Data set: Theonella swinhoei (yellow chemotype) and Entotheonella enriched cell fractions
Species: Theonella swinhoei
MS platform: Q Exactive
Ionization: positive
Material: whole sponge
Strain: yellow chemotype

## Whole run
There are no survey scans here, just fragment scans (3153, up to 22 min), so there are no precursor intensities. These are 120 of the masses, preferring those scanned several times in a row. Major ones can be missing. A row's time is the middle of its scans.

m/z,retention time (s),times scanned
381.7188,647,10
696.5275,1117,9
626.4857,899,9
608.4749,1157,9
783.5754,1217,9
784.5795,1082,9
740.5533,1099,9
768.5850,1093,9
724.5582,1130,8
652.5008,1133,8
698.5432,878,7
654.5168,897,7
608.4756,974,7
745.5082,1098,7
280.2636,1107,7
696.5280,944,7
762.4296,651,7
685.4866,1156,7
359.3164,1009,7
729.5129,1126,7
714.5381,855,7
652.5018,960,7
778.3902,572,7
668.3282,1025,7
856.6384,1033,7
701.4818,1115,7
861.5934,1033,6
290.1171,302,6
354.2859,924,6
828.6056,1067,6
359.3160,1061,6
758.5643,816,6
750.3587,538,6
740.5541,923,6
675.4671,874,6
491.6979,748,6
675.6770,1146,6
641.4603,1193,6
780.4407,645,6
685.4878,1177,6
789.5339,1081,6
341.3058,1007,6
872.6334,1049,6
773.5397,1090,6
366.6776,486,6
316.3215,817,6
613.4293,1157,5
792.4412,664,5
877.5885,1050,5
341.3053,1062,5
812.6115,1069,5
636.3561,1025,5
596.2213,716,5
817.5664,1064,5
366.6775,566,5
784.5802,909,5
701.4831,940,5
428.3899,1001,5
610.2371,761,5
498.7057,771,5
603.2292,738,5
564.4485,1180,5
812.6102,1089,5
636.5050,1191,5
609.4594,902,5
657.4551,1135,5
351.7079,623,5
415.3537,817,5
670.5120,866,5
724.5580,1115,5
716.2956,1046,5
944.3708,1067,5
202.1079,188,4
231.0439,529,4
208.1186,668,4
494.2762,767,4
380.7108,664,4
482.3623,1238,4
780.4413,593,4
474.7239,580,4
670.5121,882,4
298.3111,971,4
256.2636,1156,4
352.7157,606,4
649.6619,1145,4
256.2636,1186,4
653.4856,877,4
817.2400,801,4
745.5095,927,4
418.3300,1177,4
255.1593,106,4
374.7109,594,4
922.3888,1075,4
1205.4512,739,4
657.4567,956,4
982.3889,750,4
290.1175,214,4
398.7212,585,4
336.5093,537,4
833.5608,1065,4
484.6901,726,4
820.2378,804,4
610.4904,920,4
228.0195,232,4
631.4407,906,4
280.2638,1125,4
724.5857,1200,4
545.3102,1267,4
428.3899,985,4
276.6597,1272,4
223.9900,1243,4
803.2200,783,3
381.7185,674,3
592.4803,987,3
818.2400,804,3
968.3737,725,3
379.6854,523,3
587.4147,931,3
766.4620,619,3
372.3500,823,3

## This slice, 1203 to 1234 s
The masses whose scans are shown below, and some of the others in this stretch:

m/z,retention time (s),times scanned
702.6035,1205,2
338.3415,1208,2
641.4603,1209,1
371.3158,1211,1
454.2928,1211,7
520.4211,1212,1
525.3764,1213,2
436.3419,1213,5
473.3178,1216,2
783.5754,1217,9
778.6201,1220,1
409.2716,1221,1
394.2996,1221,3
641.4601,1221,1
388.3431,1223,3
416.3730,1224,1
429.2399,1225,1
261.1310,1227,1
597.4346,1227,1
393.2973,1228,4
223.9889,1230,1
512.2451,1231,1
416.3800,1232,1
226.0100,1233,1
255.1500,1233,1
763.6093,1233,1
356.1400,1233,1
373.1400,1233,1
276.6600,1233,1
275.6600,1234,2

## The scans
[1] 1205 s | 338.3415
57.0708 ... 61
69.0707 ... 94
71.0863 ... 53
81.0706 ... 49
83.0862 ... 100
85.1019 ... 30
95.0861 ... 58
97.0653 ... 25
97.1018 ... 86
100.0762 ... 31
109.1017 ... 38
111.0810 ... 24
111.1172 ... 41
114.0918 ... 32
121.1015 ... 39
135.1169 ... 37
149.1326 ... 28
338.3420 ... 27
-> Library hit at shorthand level: FA 22:1 amide | C22H43NO | [M+H]+. Double-bond position and branching are not determined.
Fragment ions:
- m/z 338.3420 C22H44NO+ precursor
- m/z 149.1326 C11H17+
- m/z 135.1169 C10H15+
- m/z 121.1015 C9H13+
- m/z 114.0918 C6H12NO+
- m/z 111.1172 C8H15+
- m/z 111.0810 C7H11O+
- m/z 109.1017 C8H13+
- m/z 100.0762 C5H10NO+
- m/z 97.1018 C7H13+
- m/z 97.0653 C6H9O+
- m/z 95.0861 C7H11+
- m/z 85.1019 C6H13+
- m/z 83.0862 C6H11+
- m/z 81.0706 C6H9+
- m/z 71.0863 C5H11+
- m/z 69.0707 C5H9+
- m/z 57.0708 C4H9+

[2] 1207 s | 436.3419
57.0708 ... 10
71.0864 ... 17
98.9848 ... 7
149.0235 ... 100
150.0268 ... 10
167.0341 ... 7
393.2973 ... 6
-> Likely formula C26H42O4 ([M+NH4]+, ion C26H46NO4+).
Chance of each structure for C26H42O4 [M+NH4]+:
- Dinonyl phthalate, CCCCCCCCCOC(=O)c1ccccc1C(=O)OCCCCCCCCC (11%)
- Octyl decyl phthalate, CCCCCCCCCCOC(=O)c1ccccc1C(=O)OCCCCCCCC (5%)
- 1-O-heptyl 2-O-undecyl benzene-1,2-dicarboxylate, CCCCCCCCCCCOC(=O)c1ccccc1C(=O)OCCCCCCC (4%)
- bis(2-ethylheptyl) benzene-1,2-dicarboxylate, CCCCCC(CC)COC(=O)c1ccccc1C(=O)OCC(CC)CCCCC (3%)
- none of these (77%)
Fragment ions:
- m/z 167.0341 C8H7O4+
- m/z 149.0235 C8H5O3+
- m/z 71.0864 C5H11+
- m/z 57.0708 C4H9+

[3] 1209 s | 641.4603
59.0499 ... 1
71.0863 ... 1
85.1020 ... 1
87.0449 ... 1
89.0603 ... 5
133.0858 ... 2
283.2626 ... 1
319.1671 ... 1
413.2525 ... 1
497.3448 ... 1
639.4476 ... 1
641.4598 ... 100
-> Small ions: 89.0603 C4H9O2+, 87.0449 C4H7O2+, 85.1020 C6H13+, 71.0863 C5H11+, 59.0499 C3H7O+. Ranked ion formulas (unconfirmed): C34H66NaO9+ 0.33. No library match.

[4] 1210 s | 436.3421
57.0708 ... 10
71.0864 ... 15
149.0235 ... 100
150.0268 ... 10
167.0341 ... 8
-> Likely formula C26H42O4 ([M+NH4]+, ion C26H46NO4+).
Chance of each structure for C26H42O4 [M+NH4]+:
- Dinonyl phthalate, CCCCCCCCCOC(=O)c1ccccc1C(=O)OCCCCCCCCC (11%)
- Octyl decyl phthalate, CCCCCCCCCCOC(=O)c1ccccc1C(=O)OCCCCCCCC (5%)
- 1-O-heptyl 2-O-undecyl benzene-1,2-dicarboxylate, CCCCCCCCCCCOC(=O)c1ccccc1C(=O)OCCCCCCC (4%)
- bis(2-ethylheptyl) benzene-1,2-dicarboxylate, CCCCCC(CC)COC(=O)c1ccccc1C(=O)OCC(CC)CCCCC (3%)
- none of these (77%)
Fragment ions:
- m/z 167.0341 C8H7O4+
- m/z 149.0235 C8H5O3+
- m/z 71.0864 C5H11+
- m/z 57.0708 C4H9+

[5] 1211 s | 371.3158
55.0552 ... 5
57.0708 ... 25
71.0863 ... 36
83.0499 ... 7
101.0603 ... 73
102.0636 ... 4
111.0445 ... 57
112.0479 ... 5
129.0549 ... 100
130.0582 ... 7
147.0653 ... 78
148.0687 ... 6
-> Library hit: Di(2-ethylhexyl) adipate; C22H42O4; [M+H]+; CCCCC(CC)COC(=O)CCCCC(=O)OCC(CC)CCCC. A positional isomer or stereoisomer could give the same spectrum.
Fragment ions:
- m/z 147.0653 C6H11O4+
- m/z 129.0549 C6H9O3+
- m/z 111.0445 C6H7O2+
- m/z 101.0603 C5H9O2+
- m/z 83.0499 C5H7O+
- m/z 71.0863 C5H11+
- m/z 57.0708 C4H9+
- m/z 55.0552 C4H7+

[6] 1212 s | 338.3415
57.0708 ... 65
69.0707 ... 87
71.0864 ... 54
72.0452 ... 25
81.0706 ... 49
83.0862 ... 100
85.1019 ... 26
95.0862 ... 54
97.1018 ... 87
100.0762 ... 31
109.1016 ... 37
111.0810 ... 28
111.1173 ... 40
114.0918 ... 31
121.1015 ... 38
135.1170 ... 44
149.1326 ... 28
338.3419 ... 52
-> Likely formula C22H43NO ([M+H]+, ion C22H44NO+). Likely class: Fatty Acyls.
Fragment ions:
- m/z 338.3419 C22H44NO+ precursor
- m/z 149.1326 C11H17+
- m/z 135.1170 C10H15+
- m/z 121.1015 C9H13+
- m/z 114.0918 C6H12NO+
- m/z 111.1173 C8H15+
- m/z 111.0810 C7H11O+
- m/z 109.1016 C8H13+
- m/z 100.0762 C5H10NO+
- m/z 97.1018 C7H13+
- m/z 95.0862 C7H11+
- m/z 85.1019 C6H13+
- m/z 83.0862 C6H11+
- m/z 81.0706 C6H9+
- m/z 72.0452 C3H6NO+
- m/z 71.0864 C5H11+
- m/z 69.0707 C5H9+
- m/z 57.0708 C4H9+

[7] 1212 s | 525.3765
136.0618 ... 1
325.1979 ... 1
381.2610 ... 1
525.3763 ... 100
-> The ion is C28H54NaO7+. Another ion of the same compound would help confirm this.

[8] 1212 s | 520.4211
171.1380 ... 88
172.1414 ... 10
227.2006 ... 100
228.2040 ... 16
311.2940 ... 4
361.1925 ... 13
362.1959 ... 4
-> [M+NH4]+ of C28H54O7; a weak lead is CCCCCCCCCCCC(=O)OCCOCCOCCOCCOC(=O)CCCCCCC or something close to it.
Chance of each structure for C28H54O7 [M+NH4]+:
- CCCCCCCCCCCC(=O)OCCOCCOCCOCCOC(=O)CCCCCCC (35%)
- CCCCCCCCCCCC(=O)OCCOCCOCCOCCOC(=O)C(CC)CCCC (24%)
- none of these (41%)
Fragment ions:
- m/z 227.2006 C14H27O2+
- m/z 171.1380 C10H19O2+

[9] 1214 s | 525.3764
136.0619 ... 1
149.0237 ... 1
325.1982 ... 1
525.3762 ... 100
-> Appears at about the same time as scan 8, and the two masses fit one molecule, C28H54O7, as [M+NH4]+ there and [M+Na]+ here. So this ion is probably C28H54NaO7+.

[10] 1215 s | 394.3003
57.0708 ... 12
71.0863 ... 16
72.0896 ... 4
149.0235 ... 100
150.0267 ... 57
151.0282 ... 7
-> Small ions: 71.0863 C5H11+, 57.0708 C4H9+. No confident formula. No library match.

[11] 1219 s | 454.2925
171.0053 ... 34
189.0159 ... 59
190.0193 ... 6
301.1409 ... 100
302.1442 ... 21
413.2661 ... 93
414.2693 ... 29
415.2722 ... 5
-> Ranked ion formulas (unconfirmed): C21H45NO7P+ 0.21. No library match.

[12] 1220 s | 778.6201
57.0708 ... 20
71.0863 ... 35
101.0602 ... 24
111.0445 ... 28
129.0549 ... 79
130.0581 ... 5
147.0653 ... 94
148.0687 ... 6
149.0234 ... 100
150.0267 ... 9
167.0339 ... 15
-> Small ions: 129.0549 C6H9O3+, 111.0445 C6H7O2+, 101.0602 C5H9O2+, 71.0863 C5H11+, 57.0708 C4H9+. No confident formula. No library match.

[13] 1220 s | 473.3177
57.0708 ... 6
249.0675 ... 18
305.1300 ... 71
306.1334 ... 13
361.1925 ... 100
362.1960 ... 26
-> Likely formula C29H45O3P ([M+H]+, ion C29H46O3P+).
Chance of each structure for C29H45O3P [M+H]+:
- CC(C)(C)c1ccc(OP(C)(=O)Oc2ccc(C(C)(C)C)cc2C(C)(C)C)c(C(C)(C)C)c1 (25%)
- bis(2,4-ditert-butylphenyl) methyl phosphite, COP(Oc1ccc(C(C)(C)C)cc1C(C)(C)C)Oc1ccc(C(C)(C)C)cc1C(C)(C)C (14%)
- Cc1cc(C(C)(C)C)c(OP(O)Oc2ccc(C(C)(C)C)cc2C(C)(C)C)c(C(C)(C)C)c1 (11%)
- none of these (50%)
Fragment ions:
- m/z 361.1925 C21H30O3P+
- m/z 305.1300 C17H22O3P+
- m/z 249.0675 C13H14O3P+
- m/z 57.0708 C4H9+

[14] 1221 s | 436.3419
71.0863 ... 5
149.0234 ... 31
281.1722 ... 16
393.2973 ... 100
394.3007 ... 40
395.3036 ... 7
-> Likely formula C26H42O4 ([M+NH4]+, ion C26H46NO4+).

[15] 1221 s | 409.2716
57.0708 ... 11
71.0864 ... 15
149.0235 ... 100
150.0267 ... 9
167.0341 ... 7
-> The ion is C22H42KO4+. Another ion of the same compound would help confirm this.

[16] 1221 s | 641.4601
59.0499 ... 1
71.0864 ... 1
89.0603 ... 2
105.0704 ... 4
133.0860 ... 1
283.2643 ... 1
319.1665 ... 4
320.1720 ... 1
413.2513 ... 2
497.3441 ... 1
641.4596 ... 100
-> Small ions: 105.0704 C8H9+, 89.0603 C4H9O2+, 71.0864 C5H11+, 59.0499 C3H7O+. Ranked ion formulas (unconfirmed): C31H65N2O11+ 0.13. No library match.

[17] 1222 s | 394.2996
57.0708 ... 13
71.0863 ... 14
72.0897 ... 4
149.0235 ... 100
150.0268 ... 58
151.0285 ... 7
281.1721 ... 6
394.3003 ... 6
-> Small ions: 71.0863 C5H11+, 57.0708 C4H9+. No confident formula. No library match.

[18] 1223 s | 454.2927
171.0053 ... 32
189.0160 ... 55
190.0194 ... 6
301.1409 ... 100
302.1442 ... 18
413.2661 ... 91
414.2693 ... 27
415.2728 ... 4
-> Tentative composition C26H41NNaO4+. Another ion of the same compound would help confirm this.
Fragment ions:
- m/z 413.2661 C24H38NaO4+ loss of C2H3N
- m/z 301.1409 C16H22NaO4+
- m/z 189.0160 C8H6NaO4+

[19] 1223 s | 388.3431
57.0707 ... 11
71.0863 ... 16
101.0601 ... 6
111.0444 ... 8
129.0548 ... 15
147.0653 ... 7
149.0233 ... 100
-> The ion is C22H46NO4+.

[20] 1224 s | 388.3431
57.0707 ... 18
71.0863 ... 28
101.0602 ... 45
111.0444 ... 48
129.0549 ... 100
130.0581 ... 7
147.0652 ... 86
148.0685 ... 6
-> The ion is C22H46NO4+.
Fragment ions:
- m/z 147.0652 C6H11O4+
- m/z 129.0549 C6H9O3+
- m/z 111.0444 C6H7O2+
- m/z 101.0602 C5H9O2+
- m/z 71.0863 C5H11+
- m/z 57.0707 C4H9+

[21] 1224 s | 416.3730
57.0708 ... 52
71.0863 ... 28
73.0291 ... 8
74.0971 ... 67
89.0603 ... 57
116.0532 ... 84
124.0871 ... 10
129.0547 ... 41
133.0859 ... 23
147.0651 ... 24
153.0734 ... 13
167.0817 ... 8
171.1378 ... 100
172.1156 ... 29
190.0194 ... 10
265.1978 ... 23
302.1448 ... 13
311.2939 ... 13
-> Tentative composition C24H50NO4+. This scan alone may not settle the call.
Fragment ions:
- m/z 171.1378 C10H19O2+
- m/z 147.0651 C6H11O4+
- m/z 129.0547 C6H9O3+
- m/z 73.0291 C3H5O2+
- m/z 71.0863 C5H11+
- m/z 57.0708 C4H9+

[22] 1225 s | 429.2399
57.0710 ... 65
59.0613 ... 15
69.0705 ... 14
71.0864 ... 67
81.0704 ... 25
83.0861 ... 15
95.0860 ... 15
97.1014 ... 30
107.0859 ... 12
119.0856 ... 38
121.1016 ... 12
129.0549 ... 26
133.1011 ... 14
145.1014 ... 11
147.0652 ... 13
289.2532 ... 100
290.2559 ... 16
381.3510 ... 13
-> Small ions: 145.1014 C11H13+, 133.1011 C10H13+, 129.0549 C6H9O3+, 121.1016 C9H13+, 119.0856 C9H11+, 107.0859 C8H11+, 97.1014 C7H13+, 95.0860 C7H11+, 83.0861 C6H11+, 81.0704 C6H9+, 71.0864 C5H11+, 69.0705 C5H9+, 59.0613 C2H7N2+. No confident formula. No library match.

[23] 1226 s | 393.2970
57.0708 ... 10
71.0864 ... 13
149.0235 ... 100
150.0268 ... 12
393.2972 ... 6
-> The ion is C22H42NaO4+.

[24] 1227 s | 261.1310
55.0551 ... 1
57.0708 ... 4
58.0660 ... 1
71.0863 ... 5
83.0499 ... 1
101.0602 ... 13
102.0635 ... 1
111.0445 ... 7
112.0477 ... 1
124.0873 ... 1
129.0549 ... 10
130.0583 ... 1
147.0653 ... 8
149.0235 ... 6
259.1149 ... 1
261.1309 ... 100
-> Small ions: 124.0873 C6H10N3+, 83.0499 C5H7O+, 71.0863 C5H11+, 58.0660 C3H8N+, 57.0708 C4H9+, 55.0551 C4H7+. Ranked ion formulas (unconfirmed): C8H17N6O4+ 0.37; C10H22NaO6+ 0.08. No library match.

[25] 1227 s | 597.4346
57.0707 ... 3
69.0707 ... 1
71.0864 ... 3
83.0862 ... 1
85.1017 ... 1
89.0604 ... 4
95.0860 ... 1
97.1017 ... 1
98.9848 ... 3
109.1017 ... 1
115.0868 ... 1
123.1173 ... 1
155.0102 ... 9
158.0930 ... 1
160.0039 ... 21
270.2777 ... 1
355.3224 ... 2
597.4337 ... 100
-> Small ions: 123.1173 C9H15+, 115.0868 C5H11N2O+, 109.1017 C8H13+, 97.1017 C7H13+, 95.0860 C7H11+, 89.0604 C4H9O2+, 85.1017 C6H13+, 83.0862 C6H11+, 71.0864 C5H11+, 69.0707 C5H9+, 57.0707 C4H9+. No confident formula. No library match.

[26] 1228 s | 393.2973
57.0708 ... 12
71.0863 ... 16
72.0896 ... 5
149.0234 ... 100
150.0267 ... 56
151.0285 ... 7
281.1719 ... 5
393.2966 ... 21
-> The ion is C22H42NaO4+.

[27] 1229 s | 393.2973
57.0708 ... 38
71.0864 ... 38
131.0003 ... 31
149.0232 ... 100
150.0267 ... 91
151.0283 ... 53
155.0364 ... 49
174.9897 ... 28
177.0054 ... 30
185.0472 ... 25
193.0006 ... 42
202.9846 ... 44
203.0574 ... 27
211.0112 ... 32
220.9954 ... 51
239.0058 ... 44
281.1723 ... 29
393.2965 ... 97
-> Small ions: 71.0864 C5H11+, 57.0708 C4H9+. No confident formula. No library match.

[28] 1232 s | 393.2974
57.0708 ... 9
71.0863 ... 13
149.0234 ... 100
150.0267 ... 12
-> The ion is C22H42NaO4+.

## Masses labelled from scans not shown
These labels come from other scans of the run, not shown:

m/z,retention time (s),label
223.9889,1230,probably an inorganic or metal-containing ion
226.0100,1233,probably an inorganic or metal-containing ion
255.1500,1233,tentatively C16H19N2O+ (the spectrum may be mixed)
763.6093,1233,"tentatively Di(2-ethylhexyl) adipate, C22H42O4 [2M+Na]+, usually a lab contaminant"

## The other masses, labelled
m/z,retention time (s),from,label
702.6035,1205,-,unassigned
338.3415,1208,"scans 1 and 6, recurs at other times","putatively FA 22:1 amide, C22H43NO [M+H]+, usually a lab contaminant (perhaps background, or a peak's tail)"
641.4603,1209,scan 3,unassigned
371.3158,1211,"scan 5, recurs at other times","putatively Di(2-ethylhexyl) adipate, C22H42O4 [M+H]+, usually a lab contaminant (perhaps background, or a peak's tail)"
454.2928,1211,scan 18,tentatively C26H41NNaO4+
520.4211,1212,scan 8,"tentatively CCCCCCCCCCCC(=O)OCCOCCOCCOCCOC(=O)CCCCCCC or an isomer, C28H54O7 [M+NH4]+, usually a lab contaminant"
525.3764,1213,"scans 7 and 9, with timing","probably [M+Na]+ of the molecule that gives 520.4211 (tentatively CCCCCCCCCCCC(=O)OCCOCCOCCOCCOC(=O)CCCCCCC or an isomer), usually a lab contaminant"
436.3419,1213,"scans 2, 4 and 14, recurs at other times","probably C26H42O4 [M+NH4]+ (perhaps background, or a peak's tail)"
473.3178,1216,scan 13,probably C29H45O3P [M+H]+
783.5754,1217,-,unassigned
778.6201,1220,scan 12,unassigned
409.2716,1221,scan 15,probably C22H42KO4+
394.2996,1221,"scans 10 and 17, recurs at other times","unassigned (perhaps background, or a peak's tail)"
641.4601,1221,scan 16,unassigned
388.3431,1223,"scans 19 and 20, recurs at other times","probably C22H46NO4+ (perhaps background, or a peak's tail)"
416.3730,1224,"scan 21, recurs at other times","tentatively C24H50NO4+ (perhaps background, or a peak's tail)"
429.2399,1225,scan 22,unassigned
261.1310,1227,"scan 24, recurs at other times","unassigned (perhaps background, or a peak's tail)"
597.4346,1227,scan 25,unassigned
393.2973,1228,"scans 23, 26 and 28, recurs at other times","probably C22H42NaO4+ (perhaps background, or a peak's tail)"
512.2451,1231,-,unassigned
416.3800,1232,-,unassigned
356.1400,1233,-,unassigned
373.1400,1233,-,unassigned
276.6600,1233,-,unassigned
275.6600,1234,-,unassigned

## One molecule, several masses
- At 1212 s, 2 masses probably come from one molecule, tentatively CCCCCCCCCCCC(=O)OCCOCCOCCOCCOC(=O)CCCCCCC or an isomer (C28H54O7), usually a lab contaminant: 520.4211 [M+NH4]+ and 525.3764 [M+Na]+.